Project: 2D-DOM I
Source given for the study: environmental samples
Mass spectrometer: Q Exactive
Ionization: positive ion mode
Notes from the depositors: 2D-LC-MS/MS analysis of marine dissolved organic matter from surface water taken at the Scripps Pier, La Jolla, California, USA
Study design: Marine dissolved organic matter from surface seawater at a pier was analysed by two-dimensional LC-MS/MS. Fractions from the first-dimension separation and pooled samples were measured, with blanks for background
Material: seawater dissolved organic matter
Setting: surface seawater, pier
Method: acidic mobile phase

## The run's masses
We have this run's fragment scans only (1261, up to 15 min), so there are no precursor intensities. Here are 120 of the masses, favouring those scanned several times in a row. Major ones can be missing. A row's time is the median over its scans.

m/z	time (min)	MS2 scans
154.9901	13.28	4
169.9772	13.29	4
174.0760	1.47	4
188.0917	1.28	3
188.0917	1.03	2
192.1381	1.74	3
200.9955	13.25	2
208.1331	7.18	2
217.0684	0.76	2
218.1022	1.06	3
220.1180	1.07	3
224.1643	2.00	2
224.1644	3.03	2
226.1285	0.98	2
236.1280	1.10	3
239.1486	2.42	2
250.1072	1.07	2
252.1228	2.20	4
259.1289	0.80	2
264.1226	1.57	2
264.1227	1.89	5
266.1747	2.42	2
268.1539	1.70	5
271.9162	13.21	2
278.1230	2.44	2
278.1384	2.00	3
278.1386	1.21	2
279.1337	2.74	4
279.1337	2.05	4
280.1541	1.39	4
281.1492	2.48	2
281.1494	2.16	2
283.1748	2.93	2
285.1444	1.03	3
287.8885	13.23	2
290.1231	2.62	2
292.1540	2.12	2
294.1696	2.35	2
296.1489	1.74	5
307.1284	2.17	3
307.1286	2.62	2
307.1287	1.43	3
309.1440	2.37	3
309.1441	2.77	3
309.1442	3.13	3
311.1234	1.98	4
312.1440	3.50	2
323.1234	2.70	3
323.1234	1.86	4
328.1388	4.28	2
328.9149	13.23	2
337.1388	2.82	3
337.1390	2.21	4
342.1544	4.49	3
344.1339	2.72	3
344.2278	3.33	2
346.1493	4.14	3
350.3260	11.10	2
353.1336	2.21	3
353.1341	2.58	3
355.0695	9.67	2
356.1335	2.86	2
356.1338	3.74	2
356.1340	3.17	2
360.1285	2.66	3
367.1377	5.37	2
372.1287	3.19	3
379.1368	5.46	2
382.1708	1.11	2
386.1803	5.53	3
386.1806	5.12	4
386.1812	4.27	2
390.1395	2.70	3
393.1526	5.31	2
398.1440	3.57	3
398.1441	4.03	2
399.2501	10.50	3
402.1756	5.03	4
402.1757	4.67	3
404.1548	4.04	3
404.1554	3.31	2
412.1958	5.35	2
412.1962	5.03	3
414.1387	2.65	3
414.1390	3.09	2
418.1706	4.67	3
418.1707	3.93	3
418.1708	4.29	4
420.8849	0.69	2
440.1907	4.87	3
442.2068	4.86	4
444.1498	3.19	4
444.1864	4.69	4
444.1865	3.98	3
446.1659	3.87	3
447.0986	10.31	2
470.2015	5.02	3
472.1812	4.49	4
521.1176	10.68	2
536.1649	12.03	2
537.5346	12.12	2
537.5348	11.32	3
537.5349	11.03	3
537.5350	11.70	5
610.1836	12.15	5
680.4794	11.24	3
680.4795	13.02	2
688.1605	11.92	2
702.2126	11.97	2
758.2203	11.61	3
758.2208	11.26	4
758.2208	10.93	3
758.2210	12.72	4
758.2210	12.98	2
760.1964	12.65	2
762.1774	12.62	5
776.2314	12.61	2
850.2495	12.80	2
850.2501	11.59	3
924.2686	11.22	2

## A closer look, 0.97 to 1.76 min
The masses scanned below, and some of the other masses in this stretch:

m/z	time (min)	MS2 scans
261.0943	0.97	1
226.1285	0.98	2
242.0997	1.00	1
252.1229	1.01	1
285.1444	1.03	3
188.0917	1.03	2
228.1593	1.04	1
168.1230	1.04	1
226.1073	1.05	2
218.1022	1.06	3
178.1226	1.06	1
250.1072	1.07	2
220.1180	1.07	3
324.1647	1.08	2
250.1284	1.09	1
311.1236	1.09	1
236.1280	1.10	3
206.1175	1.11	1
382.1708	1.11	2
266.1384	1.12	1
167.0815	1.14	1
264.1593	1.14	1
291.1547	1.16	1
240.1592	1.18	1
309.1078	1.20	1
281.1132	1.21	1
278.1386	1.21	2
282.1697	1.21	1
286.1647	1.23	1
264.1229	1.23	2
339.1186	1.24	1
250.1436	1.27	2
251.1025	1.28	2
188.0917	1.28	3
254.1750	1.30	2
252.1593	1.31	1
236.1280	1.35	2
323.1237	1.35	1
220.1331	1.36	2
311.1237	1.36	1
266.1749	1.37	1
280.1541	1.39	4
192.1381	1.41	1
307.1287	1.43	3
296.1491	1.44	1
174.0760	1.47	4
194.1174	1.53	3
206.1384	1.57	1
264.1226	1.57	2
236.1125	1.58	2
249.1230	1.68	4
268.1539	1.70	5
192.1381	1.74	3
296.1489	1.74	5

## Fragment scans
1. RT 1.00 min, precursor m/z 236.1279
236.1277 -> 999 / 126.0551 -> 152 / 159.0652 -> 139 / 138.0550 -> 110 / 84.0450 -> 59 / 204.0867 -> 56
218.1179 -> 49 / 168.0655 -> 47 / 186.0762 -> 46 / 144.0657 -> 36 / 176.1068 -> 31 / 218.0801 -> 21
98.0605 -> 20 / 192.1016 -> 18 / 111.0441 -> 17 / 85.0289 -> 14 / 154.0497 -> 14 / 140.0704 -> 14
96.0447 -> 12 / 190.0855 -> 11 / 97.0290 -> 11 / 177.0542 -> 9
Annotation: Composition C13H18NO3+; not identified further. Estimated probability 0.99.
Annotated peaks:
84.0450 = C4H6NO+
85.0289 = C4H5O2+
96.0447 = C5H6NO+
97.0290 = C5H5O2+
98.0605 = C5H8NO+
111.0441 = C6H7O2+
126.0551 = C6H8NO2+
138.0550 = C7H8NO2+
140.0704 = C7H10NO2+
144.0657 = C6H10NO3+
154.0497 = C7H8NO3+
168.0655 = C8H10NO3+
176.1068 = C11H14NO+
177.0542 = C10H9O3+
190.0855 = C11H12NO2+
192.1016 = C11H14NO2+
218.1179 = C13H16NO2+
236.1277 = C13H18NO3+ precursor

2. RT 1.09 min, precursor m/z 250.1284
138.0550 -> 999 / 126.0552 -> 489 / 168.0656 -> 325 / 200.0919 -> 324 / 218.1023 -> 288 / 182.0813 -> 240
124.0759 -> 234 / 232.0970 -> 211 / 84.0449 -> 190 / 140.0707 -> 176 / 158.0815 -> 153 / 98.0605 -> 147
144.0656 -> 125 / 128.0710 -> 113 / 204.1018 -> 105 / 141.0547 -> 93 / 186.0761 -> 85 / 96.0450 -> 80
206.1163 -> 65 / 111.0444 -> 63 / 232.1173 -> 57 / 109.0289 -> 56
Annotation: C10H20NO6+; most likely C10H19NO6 as [M+H]+. No structure assigned. Estimated probability 0.96. Class: Organooxygen compounds.
Annotated peaks:
84.0449 = C4H6NO+
96.0450 = C5H6NO+
98.0605 = C5H8NO+
109.0289 = C6H5O2+
111.0444 = C6H7O2+
124.0759 = C7H10NO+
126.0552 = C6H8NO2+
128.0710 = C6H10NO2+
138.0550 = C7H8NO2+
140.0707 = C7H10NO2+
141.0547 = C7H9O3+
144.0656 = C6H10NO3+
158.0815 = C7H12NO3+
168.0656 = C8H10NO3+
182.0813 = C9H12NO3+
186.0761 = C8H12NO4+
200.0919 = C9H14NO4+
218.1023 = C9H16NO5+
232.1173 = C10H18NO5+

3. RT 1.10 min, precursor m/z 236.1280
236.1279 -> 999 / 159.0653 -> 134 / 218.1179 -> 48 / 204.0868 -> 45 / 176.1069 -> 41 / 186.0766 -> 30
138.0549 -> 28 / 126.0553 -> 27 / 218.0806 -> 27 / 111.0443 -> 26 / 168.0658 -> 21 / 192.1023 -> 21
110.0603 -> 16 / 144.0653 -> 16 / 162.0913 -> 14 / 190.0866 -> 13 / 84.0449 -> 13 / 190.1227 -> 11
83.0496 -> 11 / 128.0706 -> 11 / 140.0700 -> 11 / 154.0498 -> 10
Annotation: C13H18NO3+; most likely C13H17NO3 as [M+H]+. No structure assigned. Estimated probability 0.74.
Annotated peaks:
83.0496 = C5H7O+
84.0449 = C4H6NO+
110.0603 = C6H8NO+
111.0443 = C6H7O2+
126.0553 = C6H8NO2+
128.0706 = C6H10NO2+
138.0549 = C7H8NO2+
140.0700 = C7H10NO2+
144.0653 = C6H10NO3+
154.0498 = C7H8NO3+
162.0913 = C10H12NO+
168.0658 = C8H10NO3+
176.1069 = C11H14NO+
190.0866 = C11H12NO2+
190.1227 = C12H16NO+
192.1023 = C11H14NO2+
218.1179 = C13H16NO2+
236.1279 = C13H18NO3+ precursor

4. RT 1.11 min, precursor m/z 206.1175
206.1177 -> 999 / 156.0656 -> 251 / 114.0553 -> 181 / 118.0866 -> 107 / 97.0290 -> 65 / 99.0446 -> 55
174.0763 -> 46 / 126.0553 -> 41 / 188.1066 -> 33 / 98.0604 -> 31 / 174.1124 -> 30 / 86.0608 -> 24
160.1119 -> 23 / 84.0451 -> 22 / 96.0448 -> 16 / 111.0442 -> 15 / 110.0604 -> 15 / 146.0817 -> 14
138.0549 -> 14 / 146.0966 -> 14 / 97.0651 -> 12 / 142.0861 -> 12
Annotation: Ion formula probably C12H16NO2+. Estimated probability 0.81.
Annotated peaks:
84.0451 = C4H6NO+
86.0608 = C4H8NO+
96.0448 = C5H6NO+
97.0290 = C5H5O2+
97.0651 = C6H9O+
98.0604 = C5H8NO+
99.0446 = C5H7O2+
110.0604 = C6H8NO+
111.0442 = C6H7O2+
114.0553 = C5H8NO2+
118.0866 = C5H12NO2+
126.0553 = C6H8NO2+
138.0549 = C7H8NO2+
142.0861 = C7H12NO2+
146.0966 = C10H12N+
160.1119 = C11H14N+
188.1066 = C12H14NO+
206.1177 = C12H16NO2+ precursor

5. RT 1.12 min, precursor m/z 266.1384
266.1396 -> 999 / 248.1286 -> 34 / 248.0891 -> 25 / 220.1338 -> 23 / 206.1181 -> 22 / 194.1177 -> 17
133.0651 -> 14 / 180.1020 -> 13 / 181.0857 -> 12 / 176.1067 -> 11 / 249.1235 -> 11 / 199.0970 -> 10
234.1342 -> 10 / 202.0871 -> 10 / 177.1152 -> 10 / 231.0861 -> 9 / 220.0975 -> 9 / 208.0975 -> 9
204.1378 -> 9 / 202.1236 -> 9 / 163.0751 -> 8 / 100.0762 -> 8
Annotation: Composition C14H20NO4+; not identified further. Estimated probability 0.98.
Annotated peaks:
100.0762 = C5H10NO+
133.0651 = C9H9O+
163.0751 = C10H11O2+
176.1067 = C11H14NO+
177.1152 = C11H15NO+•
180.1020 = C10H14NO2+
181.0857 = C10H13O3+
194.1177 = C11H16NO2+
199.0970 = C10H15O4+
202.0871 = C12H12NO2+
202.1236 = C13H16NO+
204.1378 = C13H18NO+
206.1181 = C12H16NO2+
208.0975 = C11H14NO3+
220.0975 = C12H14NO3+
220.1338 = C13H18NO2+
248.1286 = C14H18NO3+
266.1396 = C14H20NO4+ precursor

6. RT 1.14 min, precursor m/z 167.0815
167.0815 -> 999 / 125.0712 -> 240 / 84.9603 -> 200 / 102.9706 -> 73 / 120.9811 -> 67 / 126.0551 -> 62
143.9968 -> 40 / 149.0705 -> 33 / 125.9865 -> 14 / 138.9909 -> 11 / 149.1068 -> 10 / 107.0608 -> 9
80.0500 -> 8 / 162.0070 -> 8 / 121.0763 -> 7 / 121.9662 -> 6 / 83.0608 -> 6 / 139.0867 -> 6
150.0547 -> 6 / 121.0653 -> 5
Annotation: C8H11N2O2+; most likely C8H10N2O2 as [M+H]+. No structure assigned.

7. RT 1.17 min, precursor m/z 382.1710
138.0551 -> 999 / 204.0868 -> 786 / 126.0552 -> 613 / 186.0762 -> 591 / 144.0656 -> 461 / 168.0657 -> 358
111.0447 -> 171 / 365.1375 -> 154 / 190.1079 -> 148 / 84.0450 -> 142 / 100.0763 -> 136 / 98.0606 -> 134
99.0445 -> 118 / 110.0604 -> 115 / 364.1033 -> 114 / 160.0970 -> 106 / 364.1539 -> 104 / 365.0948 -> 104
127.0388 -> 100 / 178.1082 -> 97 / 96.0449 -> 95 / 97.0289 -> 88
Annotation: [M+H]+ of C15H27NO10; a weak lead is alpha-Fucp-(1->3)-GlcpNAcOMe, COC1OC(CO)C(O)C(OC2OC(C)C(O)C(O)C2O)C1NC(C)=O or something close to it. Estimated probability 0.50. Class: Organooxygen compounds.
Annotated peaks:
84.0450 = C4H6NO+
96.0449 = C5H6NO+
97.0289 = C5H5O2+
98.0606 = C5H8NO+
99.0445 = C5H7O2+
100.0763 = C5H10NO+
110.0604 = C6H8NO+
111.0447 = C6H7O2+
126.0552 = C6H8NO2+
127.0388 = C6H7O3+
138.0551 = C7H8NO2+
144.0656 = C6H10NO3+
160.0970 = C7H14NO3+
168.0657 = C8H10NO3+
178.1082 = C7H16NO4+
186.0762 = C8H12NO4+
190.1079 = C8H16NO4+
204.0868 = C8H14NO5+

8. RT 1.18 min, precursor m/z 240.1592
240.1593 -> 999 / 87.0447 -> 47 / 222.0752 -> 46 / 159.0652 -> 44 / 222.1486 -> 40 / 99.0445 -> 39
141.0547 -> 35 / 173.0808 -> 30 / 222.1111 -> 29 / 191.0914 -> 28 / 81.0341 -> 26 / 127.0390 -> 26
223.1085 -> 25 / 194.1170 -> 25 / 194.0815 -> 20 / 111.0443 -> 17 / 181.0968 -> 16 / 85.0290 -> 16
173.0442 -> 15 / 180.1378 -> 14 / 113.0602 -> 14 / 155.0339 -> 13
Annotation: Ion formula probably C13H22NO3+. Estimated probability 0.72.
Annotated peaks:
81.0341 = C5H5O+
85.0290 = C4H5O2+
87.0447 = C4H7O2+
99.0445 = C5H7O2+
111.0443 = C6H7O2+
113.0602 = C6H9O2+
127.0390 = C6H7O3+
141.0547 = C7H9O3+
180.1378 = C11H18NO+
194.1170 = C11H16NO2+
222.1486 = C13H20NO2+
240.1593 = C13H22NO3+ precursor

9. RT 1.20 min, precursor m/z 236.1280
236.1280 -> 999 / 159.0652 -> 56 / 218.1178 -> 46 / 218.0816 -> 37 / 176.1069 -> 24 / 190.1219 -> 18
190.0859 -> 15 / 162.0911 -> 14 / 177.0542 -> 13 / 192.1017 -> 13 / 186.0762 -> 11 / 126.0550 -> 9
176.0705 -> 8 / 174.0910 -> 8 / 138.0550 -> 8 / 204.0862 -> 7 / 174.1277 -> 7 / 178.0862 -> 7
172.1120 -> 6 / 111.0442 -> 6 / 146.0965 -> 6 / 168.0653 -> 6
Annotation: Ion formula probably C13H18NO3+. Estimated probability 0.80.
Annotated peaks:
111.0442 = C6H7O2+
126.0550 = C6H8NO2+
138.0550 = C7H8NO2+
146.0965 = C10H12N+
162.0911 = C10H12NO+
168.0653 = C8H10NO3+
172.1120 = C12H14N+
174.0910 = C11H12NO+
174.1277 = C12H16N+
176.0705 = C10H10NO2+
176.1069 = C11H14NO+
177.0542 = C10H9O3+
178.0862 = C10H12NO2+
190.0859 = C11H12NO2+
190.1219 = C12H16NO+
192.1017 = C11H14NO2+
218.1178 = C13H16NO2+
236.1280 = C13H18NO3+ precursor

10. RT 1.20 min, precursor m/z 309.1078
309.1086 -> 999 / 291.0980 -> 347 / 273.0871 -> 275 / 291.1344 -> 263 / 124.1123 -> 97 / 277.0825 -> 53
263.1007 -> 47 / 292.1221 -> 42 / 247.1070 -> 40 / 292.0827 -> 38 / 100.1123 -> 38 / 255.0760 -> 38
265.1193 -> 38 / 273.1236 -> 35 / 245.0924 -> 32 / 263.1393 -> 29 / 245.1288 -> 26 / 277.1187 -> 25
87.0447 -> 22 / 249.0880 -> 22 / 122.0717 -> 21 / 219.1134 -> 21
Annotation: C14H17N2O6+; most likely C14H16N2O6 as [M+H]+. No structure assigned. Estimated probability 0.86.
Annotated peaks:
87.0447 = C4H7O2+
124.1123 = C8H14N+
219.1134 = C12H15N2O2+
245.0924 = C13H13N2O3+
247.1070 = C13H15N2O3+
249.0880 = C12H13N2O4+
255.0760 = C14H11N2O3+
265.1193 = C13H17N2O4+
273.0871 = C14H13N2O4+
277.0825 = C13H13N2O5+
291.0980 = C14H15N2O5+
292.0827 = C14H14NO6+
309.1086 = C14H17N2O6+ precursor

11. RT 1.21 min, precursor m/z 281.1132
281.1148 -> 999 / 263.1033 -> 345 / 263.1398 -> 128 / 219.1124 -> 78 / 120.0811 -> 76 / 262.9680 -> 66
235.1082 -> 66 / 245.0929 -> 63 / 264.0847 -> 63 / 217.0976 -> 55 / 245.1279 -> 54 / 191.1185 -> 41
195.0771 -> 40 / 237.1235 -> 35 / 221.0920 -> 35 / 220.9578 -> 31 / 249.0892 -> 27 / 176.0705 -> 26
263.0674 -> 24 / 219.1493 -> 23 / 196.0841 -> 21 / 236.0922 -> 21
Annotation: C13H17N2O5+; most likely C13H16N2O5 as [M+H]+. No structure assigned. Estimated probability 0.84.
Annotated peaks:
120.0811 = C8H10N+
176.0705 = C10H10NO2+
191.1185 = C11H15N2O+
195.0771 = C9H11N2O3+
217.0976 = C12H13N2O2+
219.1124 = C12H15N2O2+
221.0920 = C11H13N2O3+
235.1082 = C12H15N2O3+
236.0922 = C12H14NO4+
237.1235 = C12H17N2O3+
245.0929 = C13H13N2O3+
263.1033 = C13H15N2O4+
281.1148 = C13H17N2O5+ precursor

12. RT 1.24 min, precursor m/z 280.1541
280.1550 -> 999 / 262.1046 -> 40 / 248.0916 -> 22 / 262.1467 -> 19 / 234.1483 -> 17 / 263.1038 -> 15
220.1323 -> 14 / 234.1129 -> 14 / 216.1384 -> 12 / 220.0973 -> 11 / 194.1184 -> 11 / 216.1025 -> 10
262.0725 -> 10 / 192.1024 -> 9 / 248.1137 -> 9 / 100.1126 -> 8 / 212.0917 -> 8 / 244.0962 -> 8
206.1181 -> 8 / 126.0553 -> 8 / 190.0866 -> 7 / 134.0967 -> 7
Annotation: Ion formula probably C15H22NO4+. Estimated probability 0.85.
Annotated peaks:
100.1126 = C6H14N+
126.0553 = C6H8NO2+
134.0967 = C9H12N+
190.0866 = C11H12NO2+
192.1024 = C11H14NO2+
194.1184 = C11H16NO2+
206.1181 = C12H16NO2+
212.0917 = C10H14NO4+
216.1025 = C13H14NO2+
216.1384 = C14H18NO+
220.0973 = C12H14NO3+
234.1129 = C13H16NO3+
234.1483 = C14H20NO2+
280.1550 = C15H22NO4+ precursor

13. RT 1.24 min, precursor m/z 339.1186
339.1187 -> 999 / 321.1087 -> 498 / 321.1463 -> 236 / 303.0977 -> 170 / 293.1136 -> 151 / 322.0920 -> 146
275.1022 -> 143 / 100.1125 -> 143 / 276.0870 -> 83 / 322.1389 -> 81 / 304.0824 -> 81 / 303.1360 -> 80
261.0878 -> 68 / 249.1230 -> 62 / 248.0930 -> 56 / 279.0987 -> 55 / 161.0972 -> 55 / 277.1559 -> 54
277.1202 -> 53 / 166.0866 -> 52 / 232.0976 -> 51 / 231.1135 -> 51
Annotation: C15H19N2O7+; most likely C15H18N2O7 as [M+H]+. No structure assigned. Estimated probability 0.86.
Annotated peaks:
100.1125 = C6H14N+
161.0972 = C11H13O+
166.0866 = C9H12NO2+
231.1135 = C13H15N2O2+
232.0976 = C13H14NO3+
248.0930 = C13H14NO4+
249.1230 = C13H17N2O3+
261.0878 = C13H13N2O4+
275.1022 = C14H15N2O4+
276.0870 = C14H14NO5+
279.0987 = C13H15N2O5+
293.1136 = C14H17N2O5+
303.0977 = C15H15N2O5+
304.0824 = C15H14NO6+
321.1087 = C15H17N2O6+
322.0920 = C15H16NO7+
339.1187 = C15H19N2O7+ precursor

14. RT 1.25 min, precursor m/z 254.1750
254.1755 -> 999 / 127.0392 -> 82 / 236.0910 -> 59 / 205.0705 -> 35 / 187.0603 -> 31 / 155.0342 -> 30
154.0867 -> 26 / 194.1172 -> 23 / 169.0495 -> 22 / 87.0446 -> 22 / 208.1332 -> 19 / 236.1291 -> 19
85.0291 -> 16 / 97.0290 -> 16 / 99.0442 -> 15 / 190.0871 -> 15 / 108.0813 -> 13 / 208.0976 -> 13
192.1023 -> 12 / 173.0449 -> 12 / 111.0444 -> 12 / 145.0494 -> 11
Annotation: Neutral losses: C2H6O to 208.1332. Small ions: 154.0867 C8H12NO2+, 127.0392 C6H7O3+, 111.0444 C6H7O2+, 108.0813 C7H10N+, 99.0442 C5H7O2+, 97.0290 C5H5O2+, 87.0446 C4H7O2+, 85.0291 C4H5O2+.

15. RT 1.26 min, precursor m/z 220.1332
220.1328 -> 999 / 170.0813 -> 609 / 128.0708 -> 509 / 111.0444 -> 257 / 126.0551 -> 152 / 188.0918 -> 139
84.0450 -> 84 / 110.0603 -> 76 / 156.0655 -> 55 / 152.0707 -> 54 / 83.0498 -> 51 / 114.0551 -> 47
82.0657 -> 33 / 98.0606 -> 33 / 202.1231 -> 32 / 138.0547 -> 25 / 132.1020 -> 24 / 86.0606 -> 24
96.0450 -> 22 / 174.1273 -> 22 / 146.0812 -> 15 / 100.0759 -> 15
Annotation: C13H18NO2+; most likely C13H17NO2 as [M+H]+. No structure assigned. Estimated probability 0.79.
Annotated peaks:
82.0657 = C5H8N+
83.0498 = C5H7O+
84.0450 = C4H6NO+
98.0606 = C5H8NO+
110.0603 = C6H8NO+
111.0444 = C6H7O2+
114.0551 = C5H8NO2+
126.0551 = C6H8NO2+
128.0708 = C6H10NO2+
132.1020 = C6H14NO2+
138.0547 = C7H8NO2+
152.0707 = C8H10NO2+
202.1231 = C13H16NO+
220.1328 = C13H18NO2+ precursor

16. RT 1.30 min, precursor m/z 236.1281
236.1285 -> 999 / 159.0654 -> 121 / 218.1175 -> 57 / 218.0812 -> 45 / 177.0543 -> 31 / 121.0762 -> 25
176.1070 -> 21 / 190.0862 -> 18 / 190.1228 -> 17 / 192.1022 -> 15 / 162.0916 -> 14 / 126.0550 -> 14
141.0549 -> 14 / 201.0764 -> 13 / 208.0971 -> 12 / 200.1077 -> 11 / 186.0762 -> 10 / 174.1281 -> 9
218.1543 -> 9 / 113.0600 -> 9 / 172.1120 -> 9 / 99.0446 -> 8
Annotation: Ion formula probably C13H18NO3+.

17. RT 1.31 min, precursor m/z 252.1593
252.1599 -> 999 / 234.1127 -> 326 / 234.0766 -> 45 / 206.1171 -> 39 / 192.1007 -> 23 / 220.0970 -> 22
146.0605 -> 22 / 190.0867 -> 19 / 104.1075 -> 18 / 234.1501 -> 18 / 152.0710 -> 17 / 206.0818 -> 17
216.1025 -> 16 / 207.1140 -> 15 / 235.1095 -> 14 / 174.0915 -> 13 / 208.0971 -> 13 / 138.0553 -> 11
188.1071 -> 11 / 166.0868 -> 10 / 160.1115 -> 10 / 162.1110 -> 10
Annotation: Ion formula probably C14H22NO3+.

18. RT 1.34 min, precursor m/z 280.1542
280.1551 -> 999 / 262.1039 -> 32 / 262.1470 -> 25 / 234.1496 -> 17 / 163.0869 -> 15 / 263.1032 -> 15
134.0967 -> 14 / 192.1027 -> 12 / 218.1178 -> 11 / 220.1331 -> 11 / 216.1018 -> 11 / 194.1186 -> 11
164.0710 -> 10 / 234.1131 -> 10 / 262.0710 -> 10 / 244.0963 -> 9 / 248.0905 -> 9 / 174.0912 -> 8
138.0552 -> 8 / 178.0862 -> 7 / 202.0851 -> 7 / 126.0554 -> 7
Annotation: Composition C15H22NO4+; not identified further. Estimated probability 0.95.
Annotated peaks:
126.0554 = C6H8NO2+
134.0967 = C9H12N+
138.0552 = C7H8NO2+
164.0710 = C9H10NO2+
174.0912 = C11H12NO+
178.0862 = C10H12NO2+
192.1027 = C11H14NO2+
194.1186 = C11H16NO2+
216.1018 = C13H14NO2+
218.1178 = C13H16NO2+
220.1331 = C13H18NO2+
234.1131 = C13H16NO3+
234.1496 = C14H20NO2+
280.1551 = C15H22NO4+ precursor

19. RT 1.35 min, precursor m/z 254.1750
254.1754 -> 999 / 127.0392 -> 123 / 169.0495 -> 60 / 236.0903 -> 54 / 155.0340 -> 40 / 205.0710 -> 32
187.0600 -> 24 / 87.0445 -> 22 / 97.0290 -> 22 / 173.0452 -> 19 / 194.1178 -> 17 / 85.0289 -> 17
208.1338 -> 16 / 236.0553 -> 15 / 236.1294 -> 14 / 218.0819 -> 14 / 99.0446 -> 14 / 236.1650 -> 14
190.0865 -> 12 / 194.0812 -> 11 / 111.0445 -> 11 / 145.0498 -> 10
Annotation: Ion formula probably C14H24NO3+.

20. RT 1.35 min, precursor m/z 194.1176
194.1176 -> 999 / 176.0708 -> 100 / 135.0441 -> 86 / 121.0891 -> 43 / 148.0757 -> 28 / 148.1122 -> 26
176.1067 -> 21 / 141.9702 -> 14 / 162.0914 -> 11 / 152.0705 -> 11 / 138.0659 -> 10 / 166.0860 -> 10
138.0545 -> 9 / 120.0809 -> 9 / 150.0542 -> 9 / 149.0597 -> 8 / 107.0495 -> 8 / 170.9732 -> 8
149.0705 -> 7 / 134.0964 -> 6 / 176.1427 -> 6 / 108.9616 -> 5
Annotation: Composition C11H16NO2+; not identified further. Estimated probability 0.99.
Annotated peaks:
107.0495 = C7H7O+
120.0809 = C8H10N+
121.0891 = C8H11N+•
134.0964 = C9H12N+
135.0441 = C8H7O2+
138.0545 = C7H8NO2+
148.0757 = C9H10NO+
148.1122 = C10H14N+
149.0597 = C9H9O2+
150.0542 = C8H8NO2+
152.0705 = C8H10NO2+
162.0914 = C10H12NO+
166.0860 = C9H12NO2+
176.1067 = C11H14NO+
194.1176 = C11H16NO2+ precursor

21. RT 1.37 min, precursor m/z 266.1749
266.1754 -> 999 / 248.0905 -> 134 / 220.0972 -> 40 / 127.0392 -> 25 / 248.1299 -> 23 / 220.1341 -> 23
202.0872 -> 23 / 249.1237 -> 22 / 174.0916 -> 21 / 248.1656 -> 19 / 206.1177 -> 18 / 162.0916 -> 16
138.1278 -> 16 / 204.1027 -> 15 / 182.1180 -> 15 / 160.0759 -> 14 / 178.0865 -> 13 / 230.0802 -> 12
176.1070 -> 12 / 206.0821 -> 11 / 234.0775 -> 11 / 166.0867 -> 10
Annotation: Neutral losses: H2O to 248.1656, C2H6O to 220.1341. Small ions: 138.1278 C9H16N+, 127.0392 C6H7O3+.

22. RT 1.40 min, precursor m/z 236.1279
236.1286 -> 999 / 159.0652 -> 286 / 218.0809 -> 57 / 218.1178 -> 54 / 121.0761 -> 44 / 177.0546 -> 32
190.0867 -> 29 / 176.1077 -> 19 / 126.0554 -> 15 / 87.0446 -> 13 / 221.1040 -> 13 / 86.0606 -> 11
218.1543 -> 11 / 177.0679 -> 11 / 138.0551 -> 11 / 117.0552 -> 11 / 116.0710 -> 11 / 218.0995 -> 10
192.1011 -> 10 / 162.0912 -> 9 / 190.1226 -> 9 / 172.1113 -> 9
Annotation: Ion formula probably C13H18NO3+.

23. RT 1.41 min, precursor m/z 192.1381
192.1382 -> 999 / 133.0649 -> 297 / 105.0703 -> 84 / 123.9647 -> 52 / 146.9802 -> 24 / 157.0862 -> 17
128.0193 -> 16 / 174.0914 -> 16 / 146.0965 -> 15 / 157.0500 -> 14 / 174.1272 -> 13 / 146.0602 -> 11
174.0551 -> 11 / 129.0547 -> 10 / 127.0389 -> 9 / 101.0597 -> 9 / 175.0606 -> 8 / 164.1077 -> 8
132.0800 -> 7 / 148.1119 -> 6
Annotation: Ion formula probably C12H18NO+. This spectrum alone may not be enough to confirm it. Estimated probability 0.84.
Candidates for C12H18NO [M]+, with the chance of each:
trimethyl-[2-(4-methylphenyl)-2-oxoethyl]azanium, Cc1ccc(C(=O)C[N+](C)(C)C)cc1 0.18
other 0.82
Annotated peaks:
105.0703 = C8H9+
133.0649 = C9H9O+
146.0965 = C10H12N+
174.1272 = C12H16N+
192.1382 = C12H18NO+ precursor

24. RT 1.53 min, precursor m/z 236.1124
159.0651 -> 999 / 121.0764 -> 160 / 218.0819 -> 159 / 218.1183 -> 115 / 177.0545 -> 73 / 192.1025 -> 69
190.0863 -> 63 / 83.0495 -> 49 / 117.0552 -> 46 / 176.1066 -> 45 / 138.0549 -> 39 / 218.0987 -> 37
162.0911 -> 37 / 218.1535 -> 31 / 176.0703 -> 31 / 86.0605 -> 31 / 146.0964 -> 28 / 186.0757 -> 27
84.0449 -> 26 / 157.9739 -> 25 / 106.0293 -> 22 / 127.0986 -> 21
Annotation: [M+NH4]+ of C9H14O6, probably triacetin, CC(=O)OCC(COC(C)=O)OC(C)=O. Estimated probability 0.78.
Candidates for C9H14O6 [M+NH4]+, with the chance of each:
triacetin, CC(=O)OCC(COC(C)=O)OC(C)=O 0.78
1,1-diacetyloxypropan-2-yl acetate, CC(=O)OC(C)C(OC(C)=O)OC(C)=O 0.04
other 0.18
Annotated peaks:
83.0495 = C5H7O+
117.0552 = C5H9O3+
159.0651 = C7H11O4+

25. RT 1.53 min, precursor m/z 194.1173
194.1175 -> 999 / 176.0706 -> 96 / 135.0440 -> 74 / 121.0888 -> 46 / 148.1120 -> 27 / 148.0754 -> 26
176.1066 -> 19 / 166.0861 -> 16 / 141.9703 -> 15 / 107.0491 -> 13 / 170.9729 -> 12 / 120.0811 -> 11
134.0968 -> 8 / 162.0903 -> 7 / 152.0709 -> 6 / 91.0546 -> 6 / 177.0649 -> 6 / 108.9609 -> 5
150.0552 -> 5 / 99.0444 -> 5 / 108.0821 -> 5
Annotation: Composition C11H16NO2+; not identified further. Estimated probability 1.00.
Annotated peaks:
91.0546 = C7H7+
99.0444 = C5H7O2+
107.0491 = C7H7O+
120.0811 = C8H10N+
121.0888 = C8H11N+•
134.0968 = C9H12N+
135.0440 = C8H7O2+
148.0754 = C9H10NO+
148.1120 = C10H14N+
150.0552 = C8H8NO2+
152.0709 = C8H10NO2+
166.0861 = C9H12NO2+
176.1066 = C11H14NO+
194.1175 = C11H16NO2+ precursor

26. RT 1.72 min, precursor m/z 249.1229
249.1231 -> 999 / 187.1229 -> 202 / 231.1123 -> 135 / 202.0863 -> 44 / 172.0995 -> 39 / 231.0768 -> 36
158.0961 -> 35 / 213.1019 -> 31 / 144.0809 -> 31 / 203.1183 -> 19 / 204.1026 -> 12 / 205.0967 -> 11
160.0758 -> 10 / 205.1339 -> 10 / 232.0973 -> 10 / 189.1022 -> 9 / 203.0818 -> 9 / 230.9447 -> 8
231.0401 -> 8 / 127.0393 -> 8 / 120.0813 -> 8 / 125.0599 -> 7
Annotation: C13H17N2O3+; most likely C13H16N2O3 as [M+H]+. No structure assigned. Estimated probability 0.90.
Annotated peaks:
144.0809 = C10H10N+
158.0961 = C11H12N+
160.0758 = C10H10NO+
172.0995 = C11H12N2+•
187.1229 = C12H15N2+
189.1022 = C11H13N2O+
202.0863 = C12H12NO2+
203.0818 = C11H11N2O2+
203.1183 = C12H15N2O+
204.1026 = C12H14NO2+
205.0967 = C11H13N2O2+
205.1339 = C12H17N2O+
213.1019 = C13H13N2O+
231.1123 = C13H15N2O2+
232.0973 = C13H14NO3+
249.1231 = C13H17N2O3+ precursor

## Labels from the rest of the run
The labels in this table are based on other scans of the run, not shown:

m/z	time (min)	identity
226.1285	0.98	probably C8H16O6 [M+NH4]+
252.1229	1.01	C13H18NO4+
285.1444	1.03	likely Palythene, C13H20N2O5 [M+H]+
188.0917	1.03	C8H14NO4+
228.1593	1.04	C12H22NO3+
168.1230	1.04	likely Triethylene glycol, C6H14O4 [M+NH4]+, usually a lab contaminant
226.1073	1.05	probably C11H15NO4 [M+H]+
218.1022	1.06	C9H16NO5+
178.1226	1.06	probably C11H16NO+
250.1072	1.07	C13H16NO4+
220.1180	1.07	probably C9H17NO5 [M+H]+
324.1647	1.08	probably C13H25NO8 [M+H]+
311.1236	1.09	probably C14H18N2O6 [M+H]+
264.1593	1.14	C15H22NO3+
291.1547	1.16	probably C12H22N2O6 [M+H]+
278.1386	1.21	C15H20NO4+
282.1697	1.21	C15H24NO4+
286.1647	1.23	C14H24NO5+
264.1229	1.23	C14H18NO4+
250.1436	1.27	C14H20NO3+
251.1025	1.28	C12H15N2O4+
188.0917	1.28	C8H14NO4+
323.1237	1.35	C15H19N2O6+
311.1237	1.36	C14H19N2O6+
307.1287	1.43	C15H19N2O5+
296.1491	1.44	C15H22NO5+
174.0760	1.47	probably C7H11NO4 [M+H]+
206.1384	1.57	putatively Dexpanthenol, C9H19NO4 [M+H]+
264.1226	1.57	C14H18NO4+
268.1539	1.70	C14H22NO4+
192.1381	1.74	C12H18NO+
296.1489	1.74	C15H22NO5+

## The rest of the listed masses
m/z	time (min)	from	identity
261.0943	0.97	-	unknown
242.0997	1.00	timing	probably [M+Na]+ of the molecule that gives 220.1180 (C9H17NO5)
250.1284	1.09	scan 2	probably C10H19NO6 [M+H]+
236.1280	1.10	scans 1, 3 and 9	probably C13H17NO3 [M+H]+
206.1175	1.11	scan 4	tentatively C12H16NO2+
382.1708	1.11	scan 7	tentatively alpha-Fucp-(1->3)-GlcpNAcOMe or an isomer, C15H27NO10 [M+H]+
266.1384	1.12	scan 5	C14H20NO4+
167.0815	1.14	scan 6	probably C8H10N2O2 [M+H]+
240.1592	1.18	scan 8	tentatively C13H22NO3+
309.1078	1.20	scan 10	probably C14H16N2O6 [M+H]+
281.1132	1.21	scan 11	probably C13H16N2O5 [M+H]+
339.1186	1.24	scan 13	probably C15H18N2O7 [M+H]+
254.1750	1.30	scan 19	tentatively C14H24NO3+
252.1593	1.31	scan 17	tentatively C14H22NO3+
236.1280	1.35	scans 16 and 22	tentatively C13H18NO3+
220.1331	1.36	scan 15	probably C13H17NO2 [M+H]+
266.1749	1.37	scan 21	unknown
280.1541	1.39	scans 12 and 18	tentatively C15H22NO4+
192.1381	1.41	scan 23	tentatively C12H18NO+
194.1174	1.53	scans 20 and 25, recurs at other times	C11H16NO2+ (perhaps background, or a peak's tail)
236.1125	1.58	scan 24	likely triacetin, C9H14O6 [M+NH4]+
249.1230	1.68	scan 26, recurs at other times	probably C13H16N2O3 [M+H]+ (perhaps background, or a peak's tail)

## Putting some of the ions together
- At 1.07 min, 2 masses probably come from one molecule, C9H17NO5: 220.1180 [M+H]+ and 242.0997 [M+Na]+.